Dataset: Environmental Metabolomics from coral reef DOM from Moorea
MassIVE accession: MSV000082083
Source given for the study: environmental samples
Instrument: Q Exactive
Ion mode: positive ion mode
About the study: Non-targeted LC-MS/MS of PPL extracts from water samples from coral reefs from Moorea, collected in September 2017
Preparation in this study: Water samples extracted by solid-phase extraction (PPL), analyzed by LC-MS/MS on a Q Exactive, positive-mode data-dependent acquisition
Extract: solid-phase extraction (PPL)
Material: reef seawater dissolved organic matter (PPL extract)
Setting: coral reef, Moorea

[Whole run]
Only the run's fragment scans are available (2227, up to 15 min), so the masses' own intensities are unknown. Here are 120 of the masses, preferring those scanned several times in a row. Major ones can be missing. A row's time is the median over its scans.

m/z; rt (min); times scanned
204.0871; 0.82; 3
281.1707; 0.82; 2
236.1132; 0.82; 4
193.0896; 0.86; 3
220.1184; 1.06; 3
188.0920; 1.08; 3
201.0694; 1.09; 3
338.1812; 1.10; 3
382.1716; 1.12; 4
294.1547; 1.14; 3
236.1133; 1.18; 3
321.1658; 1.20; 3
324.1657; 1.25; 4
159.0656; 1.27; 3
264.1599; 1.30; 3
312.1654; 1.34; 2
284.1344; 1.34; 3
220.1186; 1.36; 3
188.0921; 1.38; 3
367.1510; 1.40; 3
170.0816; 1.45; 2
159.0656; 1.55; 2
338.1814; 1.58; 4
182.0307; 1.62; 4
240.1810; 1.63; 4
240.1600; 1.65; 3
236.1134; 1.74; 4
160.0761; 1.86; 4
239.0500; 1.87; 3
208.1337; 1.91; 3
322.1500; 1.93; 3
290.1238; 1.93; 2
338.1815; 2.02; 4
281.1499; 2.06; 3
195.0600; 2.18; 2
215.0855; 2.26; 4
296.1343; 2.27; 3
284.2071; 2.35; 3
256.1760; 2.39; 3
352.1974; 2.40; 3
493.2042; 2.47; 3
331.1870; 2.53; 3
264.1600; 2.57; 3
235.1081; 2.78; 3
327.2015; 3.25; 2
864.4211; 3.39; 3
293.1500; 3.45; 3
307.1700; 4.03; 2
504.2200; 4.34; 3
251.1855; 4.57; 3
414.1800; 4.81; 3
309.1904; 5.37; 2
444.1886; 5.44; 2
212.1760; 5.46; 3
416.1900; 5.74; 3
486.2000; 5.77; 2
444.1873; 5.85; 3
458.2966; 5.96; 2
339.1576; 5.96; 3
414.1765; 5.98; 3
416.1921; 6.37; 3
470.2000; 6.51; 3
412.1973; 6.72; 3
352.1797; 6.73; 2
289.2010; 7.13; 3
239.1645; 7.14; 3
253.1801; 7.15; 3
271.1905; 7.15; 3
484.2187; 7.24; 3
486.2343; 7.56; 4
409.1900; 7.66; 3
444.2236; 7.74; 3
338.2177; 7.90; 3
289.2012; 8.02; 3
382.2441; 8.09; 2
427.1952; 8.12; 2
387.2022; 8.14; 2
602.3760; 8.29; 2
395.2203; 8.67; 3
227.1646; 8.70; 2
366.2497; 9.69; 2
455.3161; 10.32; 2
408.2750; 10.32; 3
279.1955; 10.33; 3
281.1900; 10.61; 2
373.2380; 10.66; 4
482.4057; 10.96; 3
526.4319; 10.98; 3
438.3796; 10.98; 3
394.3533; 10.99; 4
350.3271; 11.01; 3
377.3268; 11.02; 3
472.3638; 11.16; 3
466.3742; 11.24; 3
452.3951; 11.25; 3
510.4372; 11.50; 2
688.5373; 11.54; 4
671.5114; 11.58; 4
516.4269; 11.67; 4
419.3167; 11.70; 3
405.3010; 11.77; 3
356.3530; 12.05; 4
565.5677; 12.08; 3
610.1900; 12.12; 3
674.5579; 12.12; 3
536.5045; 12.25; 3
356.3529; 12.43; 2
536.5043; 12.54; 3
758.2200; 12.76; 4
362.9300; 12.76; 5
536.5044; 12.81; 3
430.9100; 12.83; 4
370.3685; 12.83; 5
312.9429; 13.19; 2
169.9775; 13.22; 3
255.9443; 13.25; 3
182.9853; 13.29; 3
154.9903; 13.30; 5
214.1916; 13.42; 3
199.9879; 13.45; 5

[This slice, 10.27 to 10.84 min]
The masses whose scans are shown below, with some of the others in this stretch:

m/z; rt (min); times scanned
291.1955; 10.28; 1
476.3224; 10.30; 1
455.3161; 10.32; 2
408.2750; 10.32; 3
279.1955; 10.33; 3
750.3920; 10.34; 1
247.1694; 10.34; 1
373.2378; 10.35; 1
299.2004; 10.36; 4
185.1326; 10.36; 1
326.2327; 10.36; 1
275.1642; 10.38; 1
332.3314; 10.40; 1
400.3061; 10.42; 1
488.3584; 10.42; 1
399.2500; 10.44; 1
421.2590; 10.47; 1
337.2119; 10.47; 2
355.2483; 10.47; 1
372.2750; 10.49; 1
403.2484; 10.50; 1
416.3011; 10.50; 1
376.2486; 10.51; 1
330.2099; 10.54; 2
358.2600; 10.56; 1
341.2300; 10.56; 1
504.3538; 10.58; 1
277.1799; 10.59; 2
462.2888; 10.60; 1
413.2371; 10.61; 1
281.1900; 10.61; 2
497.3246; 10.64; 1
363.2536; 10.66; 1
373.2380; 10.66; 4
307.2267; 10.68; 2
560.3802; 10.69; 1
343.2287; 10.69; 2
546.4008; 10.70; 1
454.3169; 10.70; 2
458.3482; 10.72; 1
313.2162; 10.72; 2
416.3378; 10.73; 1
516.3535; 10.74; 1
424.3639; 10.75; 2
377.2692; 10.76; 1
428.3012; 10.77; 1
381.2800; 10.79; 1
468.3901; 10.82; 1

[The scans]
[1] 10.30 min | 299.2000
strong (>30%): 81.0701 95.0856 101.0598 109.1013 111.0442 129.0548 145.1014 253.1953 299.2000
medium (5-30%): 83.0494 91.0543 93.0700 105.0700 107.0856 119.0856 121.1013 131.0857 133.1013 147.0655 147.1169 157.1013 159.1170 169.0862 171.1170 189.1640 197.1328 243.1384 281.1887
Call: The ion is C20H27O2+. Confidence 1.00.
Peak formulas, by exact mass:
  299.2000 = C20H27O2+ (precursor)
  253.1953 = C19H25+ loss of CH2O2
  243.1384 = C16H19O2+ loss of C4H8
  197.1328 = C15H17+ loss of C5H10O2
  189.1640 = C14H21+ loss of C6H6O2
  171.1170 = C13H15+ loss of C7H12O2
  159.1170 = C12H15+ loss of C8H12O2
  157.1013 = C12H13+ loss of C8H14O2
  147.1169 = C11H15+ loss of C9H12O2
  145.1014 = C11H13+ loss of C9H14O2
  133.1013 = C10H13+ loss of C10H14O2
  131.0857 = C10H11+ loss of C10H16O2
  121.1013 = C9H13+ loss of C11H14O2
  119.0856 = C9H11+ loss of C11H16O2
  111.0442 = C6H7O2+ loss of C14H20
  109.1013 = C8H13+ loss of C12H14O2
  107.0856 = C8H11+ loss of C12H16O2
  105.0700 = C8H9+ loss of C12H18O2
  101.0598 = C5H9O2+ loss of C15H18
  95.0856 = C7H11+
  93.0700 = C7H9+
  91.0543 = C7H7+
  83.0494 = C5H7O+
  81.0701 = C6H9+

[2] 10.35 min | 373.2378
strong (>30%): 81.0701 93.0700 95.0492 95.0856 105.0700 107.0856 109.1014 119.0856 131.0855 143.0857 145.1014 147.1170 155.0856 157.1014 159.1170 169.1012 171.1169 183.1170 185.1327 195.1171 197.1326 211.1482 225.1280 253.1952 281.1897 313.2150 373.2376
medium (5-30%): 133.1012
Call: The ion is C23H33O4+. Confidence 1.00.
Peak formulas, by exact mass:
  373.2376 = C23H33O4+ (precursor)
  281.1897 = C20H25O+ loss of C3H8O3
  253.1952 = C19H25+ loss of C4H8O4
  225.1280 = C16H17O+ loss of C7H16O3
  211.1482 = C16H19+ loss of C7H14O4
  197.1326 = C15H17+ loss of C8H16O4
  195.1171 = C15H15+ loss of C8H18O4
  185.1327 = C14H17+ loss of C9H16O4
  183.1170 = C14H15+ loss of C9H18O4
  171.1169 = C13H15+
  169.1012 = C13H13+
  159.1170 = C12H15+
  157.1014 = C12H13+
  155.0856 = C12H11+
  147.1170 = C11H15+
  145.1014 = C11H13+
  143.0857 = C11H11+
  133.1012 = C10H13+
  131.0855 = C10H11+
  119.0856 = C9H11+
  109.1014 = C8H13+
  107.0856 = C8H11+
  105.0700 = C8H9+
  95.0856 = C7H11+
  95.0492 = C6H7O+
  93.0700 = C7H9+
  81.0701 = C6H9+

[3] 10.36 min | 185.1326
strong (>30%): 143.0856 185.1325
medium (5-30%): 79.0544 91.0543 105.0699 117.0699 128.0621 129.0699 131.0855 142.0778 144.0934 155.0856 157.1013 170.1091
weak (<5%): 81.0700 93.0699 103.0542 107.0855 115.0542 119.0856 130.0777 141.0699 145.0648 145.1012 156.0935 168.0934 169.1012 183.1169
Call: The ion is C14H17+. Confidence 1.00.
Peak formulas, by exact mass:
  185.1325 = C14H17+ (precursor)
  170.1091 = C13H14+•
  157.1013 = C12H13+ loss of C2H4
  156.0935 = C12H12+•
  155.0856 = C12H11+ loss of C2H6
  145.1012 = C11H13+ loss of C3H4
  144.0934 = C11H12+•
  143.0856 = C11H11+ loss of C3H6
  142.0778 = C11H10+•
  141.0699 = C11H9+ loss of C3H8
  131.0855 = C10H11+ loss of C4H6
  129.0699 = C10H9+ loss of C4H8
  128.0621 = C10H8+•
  119.0856 = C9H11+ loss of C5H6
  117.0699 = C9H9+ loss of C5H8
  115.0542 = C9H7+ loss of C5H10
  105.0699 = C8H9+ loss of C6H8
  93.0699 = C7H9+ loss of C7H8
  91.0543 = C7H7+ loss of C7H10
  81.0700 = C6H9+ loss of C8H8
  79.0544 = C6H7+ loss of C8H10

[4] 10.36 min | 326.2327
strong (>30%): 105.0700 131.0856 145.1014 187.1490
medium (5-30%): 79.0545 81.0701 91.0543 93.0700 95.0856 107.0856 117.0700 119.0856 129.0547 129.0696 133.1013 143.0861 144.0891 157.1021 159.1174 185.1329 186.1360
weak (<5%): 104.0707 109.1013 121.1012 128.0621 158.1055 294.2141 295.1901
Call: Best ion formula, uncertain: C18H32NO4+. Another ion of the same compound would help confirm this. Confidence 0.72.
Peak formulas, by exact mass:
  159.1174 = C12H15+
  157.1021 = C12H13+
  145.1014 = C11H13+
  143.0861 = C11H11+
  133.1013 = C10H13+ loss of C8H19NO4
  131.0856 = C10H11+
  129.0696 = C10H9+
  129.0547 = C6H9O3+ loss of C12H23NO
  121.1012 = C9H13+
  119.0856 = C9H11+
  117.0700 = C9H9+
  107.0856 = C8H11+
  105.0700 = C8H9+
  95.0856 = C7H11+
  93.0700 = C7H9+
  91.0543 = C7H7+
  81.0701 = C6H9+
  79.0545 = C6H7+

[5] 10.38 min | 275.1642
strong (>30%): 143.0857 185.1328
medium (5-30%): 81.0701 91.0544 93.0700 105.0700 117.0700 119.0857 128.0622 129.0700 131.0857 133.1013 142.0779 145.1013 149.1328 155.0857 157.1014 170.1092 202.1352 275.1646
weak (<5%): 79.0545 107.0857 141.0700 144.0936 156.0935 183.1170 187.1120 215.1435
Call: The ion is C17H23O3+. Confidence 1.00.
Peak formulas, by exact mass:
  275.1646 = C17H23O3+ (precursor)
  215.1435 = C15H19O+ loss of C2H4O2
  185.1328 = C14H17+ loss of C3H6O3
  183.1170 = C14H15+ loss of C3H8O3
  157.1014 = C12H13+ loss of C5H10O3
  155.0857 = C12H11+ loss of C5H12O3
  149.1328 = C11H17+ loss of C6H6O3
  145.1013 = C11H13+ loss of C6H10O3
  143.0857 = C11H11+ loss of C6H12O3
  142.0779 = C11H10+•
  133.1013 = C10H13+ loss of C7H10O3
  131.0857 = C10H11+ loss of C7H12O3
  129.0700 = C10H9+ loss of C7H14O3
  128.0622 = C10H8+•
  119.0857 = C9H11+ loss of C8H12O3
  117.0700 = C9H9+ loss of C8H14O3
  107.0857 = C8H11+ loss of C9H12O3
  105.0700 = C8H9+ loss of C9H14O3
  93.0700 = C7H9+ loss of C10H14O3
  91.0544 = C7H7+ loss of C10H16O3
  81.0701 = C6H9+ loss of C11H14O3
  79.0545 = C6H7+ loss of C11H16O3

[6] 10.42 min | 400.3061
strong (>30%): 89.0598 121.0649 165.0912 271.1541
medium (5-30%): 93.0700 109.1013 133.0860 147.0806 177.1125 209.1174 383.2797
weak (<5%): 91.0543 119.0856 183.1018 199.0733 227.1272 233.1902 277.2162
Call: The ion is C22H42NO5+. Confidence 1.00. Class: Benzene and substituted derivatives.
Peak formulas, by exact mass:
  383.2797 = C22H39O5+ loss of NH3
  271.1541 = C14H23O5+ loss of C8H19N
  209.1174 = C12H17O3+
  165.0912 = C10H13O2+
  147.0806 = C10H11O+
  121.0649 = C8H9O+
  109.1013 = C8H13+
  93.0700 = C7H9+

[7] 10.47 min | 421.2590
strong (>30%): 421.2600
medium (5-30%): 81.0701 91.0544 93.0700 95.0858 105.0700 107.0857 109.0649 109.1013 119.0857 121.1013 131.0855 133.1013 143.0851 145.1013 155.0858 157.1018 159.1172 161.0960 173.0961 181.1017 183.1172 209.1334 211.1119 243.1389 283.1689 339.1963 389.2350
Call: Likely formula C24H36O6 ([M+H]+, ion C24H37O6+). Confidence 0.76.
Peak formulas, by exact mass:
  421.2600 = C24H37O6+ (precursor)
  339.1963 = C22H27O3+
  243.1389 = C16H19O2+ loss of C8H18O4
  211.1119 = C15H15O+
  209.1334 = C16H17+
  183.1172 = C14H15+
  181.1017 = C14H13+
  173.0961 = C12H13O+
  161.0960 = C11H13O+
  159.1172 = C12H15+
  157.1018 = C12H13+
  155.0858 = C12H11+
  145.1013 = C11H13+
  143.0851 = C11H11+
  133.1013 = C10H13+
  131.0855 = C10H11+
  121.1013 = C9H13+
  119.0857 = C9H11+
  109.1013 = C8H13+
  109.0649 = C7H9O+
  107.0857 = C8H11+
  105.0700 = C8H9+
  95.0858 = C7H11+
  93.0700 = C7H9+
  91.0544 = C7H7+
  81.0701 = C6H9+

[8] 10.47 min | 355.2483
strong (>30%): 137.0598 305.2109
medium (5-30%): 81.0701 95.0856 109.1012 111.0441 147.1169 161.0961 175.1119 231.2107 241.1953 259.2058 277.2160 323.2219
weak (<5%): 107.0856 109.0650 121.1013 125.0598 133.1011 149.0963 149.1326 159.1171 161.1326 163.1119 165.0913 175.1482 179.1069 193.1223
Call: Likely formula C20H34O5 ([M+H]+, ion C20H35O5+). Confidence 0.94.
Peak formulas, by exact mass:
  323.2219 = C19H31O4+ loss of CH4O
  305.2109 = C19H29O3+
  277.2160 = C18H29O2+ loss of C2H6O3
  259.2058 = C18H27O+
  241.1953 = C18H25+
  231.2107 = C17H27+ loss of C3H8O5
  179.1069 = C11H15O2+ loss of C9H20O3
  175.1482 = C13H19+ loss of C7H16O5
  175.1119 = C12H15O+
  161.1326 = C12H17+ loss of C8H18O5
  161.0961 = C11H13O+
  149.1326 = C11H17+
  147.1169 = C11H15+
  137.0598 = C8H9O2+
  125.0598 = C7H9O2+
  121.1013 = C9H13+
  111.0441 = C6H7O2+
  109.1012 = C8H13+
  107.0856 = C8H11+
  95.0856 = C7H11+
  81.0701 = C6H9+

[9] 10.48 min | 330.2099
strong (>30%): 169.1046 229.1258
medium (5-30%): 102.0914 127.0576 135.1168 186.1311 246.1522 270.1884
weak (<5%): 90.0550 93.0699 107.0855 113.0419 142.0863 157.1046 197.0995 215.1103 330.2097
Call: Likely formula C17H31NO3S ([M+H]+, ion C17H32NO3S+). Confidence 0.92. Class: Carboxylic acids and derivatives.
Peak formulas, by exact mass:
  330.2097 = C17H32NO3S+ (precursor)
  270.1884 = C15H28NOS+ loss of C2H4O2
  246.1522 = C12H24NO2S+ loss of C5H8O
  229.1258 = C12H21O2S+ loss of C5H11NO
  186.1311 = C10H20NS+ loss of C7H12O3
  169.1046 = C10H17S+ loss of C7H15NO3
  135.1168 = C10H15+ loss of C7H17NO3S
  127.0576 = C7H11S+
  102.0914 = C5H12NO+

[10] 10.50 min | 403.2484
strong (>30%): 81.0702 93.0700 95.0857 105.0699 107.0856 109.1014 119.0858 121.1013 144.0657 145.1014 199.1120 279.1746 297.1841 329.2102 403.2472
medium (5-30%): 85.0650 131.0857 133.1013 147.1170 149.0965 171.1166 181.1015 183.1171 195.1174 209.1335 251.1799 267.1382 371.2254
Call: The ion is C24H35O5+. Confidence 1.00.
Peak formulas, by exact mass:
  403.2472 = C24H35O5+ (precursor)
  251.1799 = C19H23+ loss of C5H12O5
  209.1335 = C16H17+ loss of C8H18O5
  199.1120 = C14H15O+
  195.1174 = C15H15+
  183.1171 = C14H15+
  181.1015 = C14H13+
  171.1166 = C13H15+
  149.0965 = C10H13O+
  147.1170 = C11H15+
  145.1014 = C11H13+
  133.1013 = C10H13+
  131.0857 = C10H11+
  121.1013 = C9H13+
  119.0858 = C9H11+
  109.1014 = C8H13+
  107.0856 = C8H11+
  105.0699 = C8H9+
  95.0857 = C7H11+
  93.0700 = C7H9+
  85.0650 = C5H9O+
  81.0702 = C6H9+

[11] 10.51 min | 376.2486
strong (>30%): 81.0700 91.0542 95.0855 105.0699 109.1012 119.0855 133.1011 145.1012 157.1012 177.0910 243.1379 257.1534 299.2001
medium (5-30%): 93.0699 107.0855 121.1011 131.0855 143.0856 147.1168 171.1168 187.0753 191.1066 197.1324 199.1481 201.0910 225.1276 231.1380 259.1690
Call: Likely formula C22H30O4 ([M+NH4]+, ion C22H34NO4+). Confidence 0.98.
Peak formulas, by exact mass:
  299.2001 = C20H27O2+ loss of C2H7NO2
  259.1690 = C17H23O2+ loss of C5H11NO2
  257.1534 = C17H21O2+ loss of C5H13NO2
  243.1379 = C16H19O2+ loss of C6H15NO2
  231.1380 = C15H19O2+ loss of C7H15NO2
  201.0910 = C13H13O2+ loss of C9H21NO2
  199.1481 = C15H19+ loss of C7H15NO4
  197.1324 = C15H17+ loss of C7H17NO4
  191.1066 = C12H15O2+ loss of C10H19NO2
  187.0753 = C12H11O2+ loss of C10H23NO2
  177.0910 = C11H13O2+ loss of C11H21NO2
  171.1168 = C13H15+
  157.1012 = C12H13+
  147.1168 = C11H15+
  145.1012 = C11H13+
  143.0856 = C11H11+
  133.1011 = C10H13+
  131.0855 = C10H11+
  121.1011 = C9H13+
  119.0855 = C9H11+
  109.1012 = C8H13+
  107.0855 = C8H11+
  105.0699 = C8H9+
  95.0855 = C7H11+
  93.0699 = C7H9+
  91.0542 = C7H7+
  81.0700 = C6H9+

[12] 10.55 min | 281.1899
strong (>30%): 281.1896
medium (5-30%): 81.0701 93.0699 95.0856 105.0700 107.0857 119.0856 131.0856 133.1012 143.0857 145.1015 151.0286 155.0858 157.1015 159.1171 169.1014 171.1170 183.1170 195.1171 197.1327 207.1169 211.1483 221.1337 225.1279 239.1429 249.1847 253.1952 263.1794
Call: The ion is C20H25O+. Confidence 1.00.
Peak formulas, by exact mass:
  281.1896 = C20H25O+ (precursor)
  263.1794 = C20H23+ loss of H2O
  253.1952 = C19H25+ loss of CO
  239.1429 = C17H19O+ loss of C3H6
  225.1279 = C16H17O+ loss of C4H8
  221.1337 = C17H17+ loss of C3H8O
  211.1483 = C16H19+ loss of C4H6O
  207.1169 = C16H15+ loss of C4H10O
  197.1327 = C15H17+ loss of C5H8O
  195.1171 = C15H15+ loss of C5H10O
  183.1170 = C14H15+ loss of C6H10O
  171.1170 = C13H15+ loss of C7H10O
  169.1014 = C13H13+ loss of C7H12O
  159.1171 = C12H15+ loss of C8H10O
  157.1015 = C12H13+ loss of C8H12O
  155.0858 = C12H11+ loss of C8H14O
  145.1015 = C11H13+ loss of C9H12O
  143.0857 = C11H11+ loss of C9H14O
  133.1012 = C10H13+ loss of C10H12O
  131.0856 = C10H11+ loss of C10H14O
  119.0856 = C9H11+ loss of C11H14O
  107.0857 = C8H11+ loss of C12H14O
  105.0700 = C8H9+ loss of C12H16O
  95.0856 = C7H11+ loss of C13H14O
  93.0699 = C7H9+ loss of C13H16O
  81.0701 = C6H9+

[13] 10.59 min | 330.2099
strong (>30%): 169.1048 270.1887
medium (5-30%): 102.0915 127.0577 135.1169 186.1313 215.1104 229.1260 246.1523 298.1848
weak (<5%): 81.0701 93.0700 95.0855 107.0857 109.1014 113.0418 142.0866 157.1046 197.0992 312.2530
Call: Likely formula C17H31NO3S ([M+H]+, ion C17H32NO3S+). Confidence 0.90. Class: Carboxylic acids and derivatives.
Peak formulas, by exact mass:
  298.1848 = C16H28NO2S+ loss of CH4O
  270.1887 = C15H28NOS+ loss of C2H4O2
  246.1523 = C12H24NO2S+ loss of C5H8O
  229.1260 = C12H21O2S+ loss of C5H11NO
  215.1104 = C11H19O2S+ loss of C6H13NO
  186.1313 = C10H20NS+ loss of C7H12O3
  169.1048 = C10H17S+ loss of C7H15NO3
  142.0866 = C7H12NO2+ loss of C10H20OS
  135.1169 = C10H15+ loss of C7H17NO3S
  127.0577 = C7H11S+
  102.0915 = C5H12NO+
  93.0700 = C7H9+

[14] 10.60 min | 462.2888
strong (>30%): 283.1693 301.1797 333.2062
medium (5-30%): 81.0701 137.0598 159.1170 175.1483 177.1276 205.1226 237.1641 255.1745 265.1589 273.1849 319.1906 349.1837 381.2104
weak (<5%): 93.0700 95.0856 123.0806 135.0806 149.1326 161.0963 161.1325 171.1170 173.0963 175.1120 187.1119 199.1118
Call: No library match. Formula: undetermined. By mass alone: 159.1170 C12H15+, 137.0598 C8H9O2+, 81.0701 C6H9+.

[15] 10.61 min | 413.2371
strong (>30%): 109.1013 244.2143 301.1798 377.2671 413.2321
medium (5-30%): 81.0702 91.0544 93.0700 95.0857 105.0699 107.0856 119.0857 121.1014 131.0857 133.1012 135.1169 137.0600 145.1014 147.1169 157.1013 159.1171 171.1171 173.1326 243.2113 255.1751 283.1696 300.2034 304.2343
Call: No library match. Formula: undetermined. By mass alone: 173.1326 C13H17+, 171.1171 C13H15+, 159.1171 C12H15+, 157.1013 C12H13+, 147.1169 C11H15+, 145.1014 C11H13+, 137.0600 C8H9O2+, 135.1169 C10H15+, 133.1012 C10H13+, 131.0857 C10H11+, 121.1014 C9H13+, 119.0857 C9H11+, 109.1013 C8H13+, 107.0856 C8H11+, 105.0699 C8H9+, 95.0857 C7H11+, 93.0700 C7H9+, 91.0544 C7H7+, 81.0702 C6H9+.

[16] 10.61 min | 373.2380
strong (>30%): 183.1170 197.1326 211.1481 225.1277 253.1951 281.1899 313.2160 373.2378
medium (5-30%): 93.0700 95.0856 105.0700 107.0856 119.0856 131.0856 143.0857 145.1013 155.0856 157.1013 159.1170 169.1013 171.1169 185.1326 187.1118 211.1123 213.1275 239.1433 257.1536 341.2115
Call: The ion is C23H33O4+. Confidence 1.00.
Peak formulas, by exact mass:
  373.2378 = C23H33O4+ (precursor)
  341.2115 = C22H29O3+ loss of CH4O
  313.2160 = C21H29O2+ loss of C2H4O2
  281.1899 = C20H25O+ loss of C3H8O3
  257.1536 = C17H21O2+ loss of C6H12O2
  253.1951 = C19H25+ loss of C4H8O4
  239.1433 = C17H19O+ loss of C6H14O3
  225.1277 = C16H17O+ loss of C7H16O3
  213.1275 = C15H17O+ loss of C8H16O3
  211.1481 = C16H19+ loss of C7H14O4
  211.1123 = C15H15O+ loss of C8H18O3
  197.1326 = C15H17+ loss of C8H16O4
  187.1118 = C13H15O+ loss of C10H18O3
  185.1326 = C14H17+ loss of C9H16O4
  183.1170 = C14H15+ loss of C9H18O4
  171.1169 = C13H15+
  169.1013 = C13H13+
  159.1170 = C12H15+
  157.1013 = C12H13+
  155.0856 = C12H11+
  145.1013 = C11H13+
  143.0857 = C11H11+
  131.0856 = C10H11+
  119.0856 = C9H11+
  107.0856 = C8H11+
  105.0700 = C8H9+
  95.0856 = C7H11+
  93.0700 = C7H9+

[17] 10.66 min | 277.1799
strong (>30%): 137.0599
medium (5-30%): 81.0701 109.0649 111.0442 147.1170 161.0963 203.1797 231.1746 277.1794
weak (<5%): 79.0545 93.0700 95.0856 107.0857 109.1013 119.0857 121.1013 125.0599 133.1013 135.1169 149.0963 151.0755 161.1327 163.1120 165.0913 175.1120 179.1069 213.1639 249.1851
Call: The ion is C17H25O3+. Confidence 1.00.
Peak formulas, by exact mass:
  277.1794 = C17H25O3+ (precursor)
  249.1851 = C16H25O2+ loss of CO
  231.1746 = C16H23O+ loss of CH2O2
  203.1797 = C15H23+ loss of C2H2O3
  175.1120 = C12H15O+ loss of C5H10O2
  161.0963 = C11H13O+ loss of C6H12O2
  149.0963 = C10H13O+ loss of C7H12O2
  147.1170 = C11H15+ loss of C6H10O3
  137.0599 = C8H9O2+ loss of C9H16O
  135.1169 = C10H15+ loss of C7H10O3
  111.0442 = C6H7O2+ loss of C11H18O
  109.0649 = C7H9O+ loss of C10H16O2
  95.0856 = C7H11+ loss of C10H14O3
  81.0701 = C6H9+ loss of C11H16O3

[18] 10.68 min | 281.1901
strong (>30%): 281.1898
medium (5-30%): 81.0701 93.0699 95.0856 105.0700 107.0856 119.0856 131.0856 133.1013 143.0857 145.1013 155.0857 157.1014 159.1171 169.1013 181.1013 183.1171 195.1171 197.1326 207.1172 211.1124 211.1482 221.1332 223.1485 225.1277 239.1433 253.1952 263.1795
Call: The ion is C20H25O+. Confidence 1.00.
Peak formulas, by exact mass:
  281.1898 = C20H25O+ (precursor)
  263.1795 = C20H23+ loss of H2O
  253.1952 = C19H25+ loss of CO
  239.1433 = C17H19O+ loss of C3H6
  225.1277 = C16H17O+ loss of C4H8
  223.1485 = C17H19+ loss of C3H6O
  221.1332 = C17H17+ loss of C3H8O
  211.1482 = C16H19+ loss of C4H6O
  211.1124 = C15H15O+ loss of C5H10
  207.1172 = C16H15+ loss of C4H10O
  197.1326 = C15H17+ loss of C5H8O
  195.1171 = C15H15+ loss of C5H10O
  183.1171 = C14H15+ loss of C6H10O
  181.1013 = C14H13+ loss of C6H12O
  169.1013 = C13H13+ loss of C7H12O
  159.1171 = C12H15+ loss of C8H10O
  157.1014 = C12H13+ loss of C8H12O
  155.0857 = C12H11+ loss of C8H14O
  145.1013 = C11H13+ loss of C9H12O
  143.0857 = C11H11+ loss of C9H14O
  133.1013 = C10H13+ loss of C10H12O
  131.0856 = C10H11+ loss of C10H14O
  119.0856 = C9H11+ loss of C11H14O
  107.0856 = C8H11+ loss of C12H14O
  105.0700 = C8H9+ loss of C12H16O
  95.0856 = C7H11+ loss of C13H14O
  93.0699 = C7H9+ loss of C13H16O
  81.0701 = C6H9+

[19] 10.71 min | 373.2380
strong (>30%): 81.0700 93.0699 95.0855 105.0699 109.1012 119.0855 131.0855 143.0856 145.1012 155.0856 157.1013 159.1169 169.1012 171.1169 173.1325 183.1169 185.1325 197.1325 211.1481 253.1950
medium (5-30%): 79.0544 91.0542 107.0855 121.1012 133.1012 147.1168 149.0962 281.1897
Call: The ion is C23H33O4+. Confidence 1.00.
Peak formulas, by exact mass:
  281.1897 = C20H25O+ loss of C3H8O3
  253.1950 = C19H25+ loss of C4H8O4
  211.1481 = C16H19+ loss of C7H14O4
  197.1325 = C15H17+ loss of C8H16O4
  185.1325 = C14H17+ loss of C9H16O4
  183.1169 = C14H15+ loss of C9H18O4
  173.1325 = C13H17+
  171.1169 = C13H15+
  169.1012 = C13H13+
  159.1169 = C12H15+
  157.1013 = C12H13+
  155.0856 = C12H11+
  149.0962 = C10H13O+
  147.1168 = C11H15+
  145.1012 = C11H13+
  143.0856 = C11H11+
  133.1012 = C10H13+
  131.0855 = C10H11+
  121.1012 = C9H13+
  119.0855 = C9H11+
  109.1012 = C8H13+
  107.0855 = C8H11+
  105.0699 = C8H9+
  95.0855 = C7H11+
  93.0699 = C7H9+
  91.0542 = C7H7+
  81.0700 = C6H9+
  79.0544 = C6H7+

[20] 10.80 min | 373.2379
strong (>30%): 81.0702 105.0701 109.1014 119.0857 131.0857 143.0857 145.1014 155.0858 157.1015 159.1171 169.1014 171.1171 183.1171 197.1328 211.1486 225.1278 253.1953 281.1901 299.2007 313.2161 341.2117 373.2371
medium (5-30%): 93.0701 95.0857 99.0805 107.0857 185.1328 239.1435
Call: The ion is C23H33O4+. Confidence 0.96.
Peak formulas, by exact mass:
  373.2371 = C23H33O4+ (precursor)
  341.2117 = C22H29O3+ loss of CH4O
  313.2161 = C21H29O2+ loss of C2H4O2
  299.2007 = C20H27O2+ loss of C3H6O2
  281.1901 = C20H25O+ loss of C3H8O3
  253.1953 = C19H25+ loss of C4H8O4
  239.1435 = C17H19O+ loss of C6H14O3
  225.1278 = C16H17O+ loss of C7H16O3
  211.1486 = C16H19+ loss of C7H14O4
  197.1328 = C15H17+ loss of C8H16O4
  185.1328 = C14H17+ loss of C9H16O4
  183.1171 = C14H15+ loss of C9H18O4
  171.1171 = C13H15+
  169.1014 = C13H13+
  159.1171 = C12H15+
  157.1015 = C12H13+
  155.0858 = C12H11+
  145.1014 = C11H13+
  143.0857 = C11H11+
  131.0857 = C10H11+
  119.0857 = C9H11+
  109.1014 = C8H13+
  107.0857 = C8H11+
  105.0701 = C8H9+
  99.0805 = C6H11O+
  95.0857 = C7H11+
  93.0701 = C7H9+
  81.0702 = C6H9+

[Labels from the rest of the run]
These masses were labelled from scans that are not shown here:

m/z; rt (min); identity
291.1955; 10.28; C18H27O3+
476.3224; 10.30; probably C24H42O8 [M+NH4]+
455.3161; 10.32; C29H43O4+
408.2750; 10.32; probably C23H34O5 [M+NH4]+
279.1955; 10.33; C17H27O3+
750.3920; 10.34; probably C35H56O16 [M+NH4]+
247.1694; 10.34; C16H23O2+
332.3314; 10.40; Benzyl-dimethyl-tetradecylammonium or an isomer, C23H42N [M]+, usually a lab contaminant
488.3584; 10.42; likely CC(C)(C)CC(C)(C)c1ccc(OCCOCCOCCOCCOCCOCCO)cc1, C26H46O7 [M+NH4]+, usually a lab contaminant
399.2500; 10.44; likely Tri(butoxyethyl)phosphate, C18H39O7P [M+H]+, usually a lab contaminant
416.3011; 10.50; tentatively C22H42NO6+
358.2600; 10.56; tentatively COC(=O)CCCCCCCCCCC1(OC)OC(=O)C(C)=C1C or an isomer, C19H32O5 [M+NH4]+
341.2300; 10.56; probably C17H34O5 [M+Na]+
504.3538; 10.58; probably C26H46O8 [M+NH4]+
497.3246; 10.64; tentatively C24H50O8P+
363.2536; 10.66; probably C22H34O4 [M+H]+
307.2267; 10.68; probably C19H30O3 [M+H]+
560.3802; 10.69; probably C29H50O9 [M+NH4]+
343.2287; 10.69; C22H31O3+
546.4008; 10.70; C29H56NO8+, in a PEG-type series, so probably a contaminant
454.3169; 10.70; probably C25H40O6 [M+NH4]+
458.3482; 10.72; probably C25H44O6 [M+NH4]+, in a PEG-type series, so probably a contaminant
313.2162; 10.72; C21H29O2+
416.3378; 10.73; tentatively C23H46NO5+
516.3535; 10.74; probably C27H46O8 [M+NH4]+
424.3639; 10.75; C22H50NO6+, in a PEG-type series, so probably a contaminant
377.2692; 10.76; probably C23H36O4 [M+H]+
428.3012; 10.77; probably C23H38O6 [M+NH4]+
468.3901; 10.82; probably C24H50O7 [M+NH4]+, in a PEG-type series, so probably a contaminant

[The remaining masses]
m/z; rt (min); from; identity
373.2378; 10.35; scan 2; C23H33O4+
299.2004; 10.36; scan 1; C20H27O2+
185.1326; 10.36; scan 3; C14H17+
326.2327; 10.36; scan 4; tentatively C18H32NO4+
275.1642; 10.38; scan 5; C17H23O3+
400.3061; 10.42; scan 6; C22H42NO5+
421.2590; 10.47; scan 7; probably C24H36O6 [M+H]+
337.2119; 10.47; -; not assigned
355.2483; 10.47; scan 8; probably C20H34O5 [M+H]+
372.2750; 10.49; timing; probably [M+NH4]+ of the molecule that gives 355.2483 (C20H34O5)
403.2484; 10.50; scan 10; C24H35O5+
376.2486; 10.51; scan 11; probably C22H30O4 [M+NH4]+
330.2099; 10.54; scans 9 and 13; probably C17H31NO3S [M+H]+
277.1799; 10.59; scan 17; C17H25O3+
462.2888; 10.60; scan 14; not assigned
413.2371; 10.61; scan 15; not assigned
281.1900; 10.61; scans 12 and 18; C20H25O+
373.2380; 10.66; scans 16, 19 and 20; C23H33O4+
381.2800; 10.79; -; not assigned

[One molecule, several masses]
- At 10.47 min, 2 masses probably come from one molecule, C20H34O5: 355.2483 [M+H]+ and 372.2750 [M+NH4]+.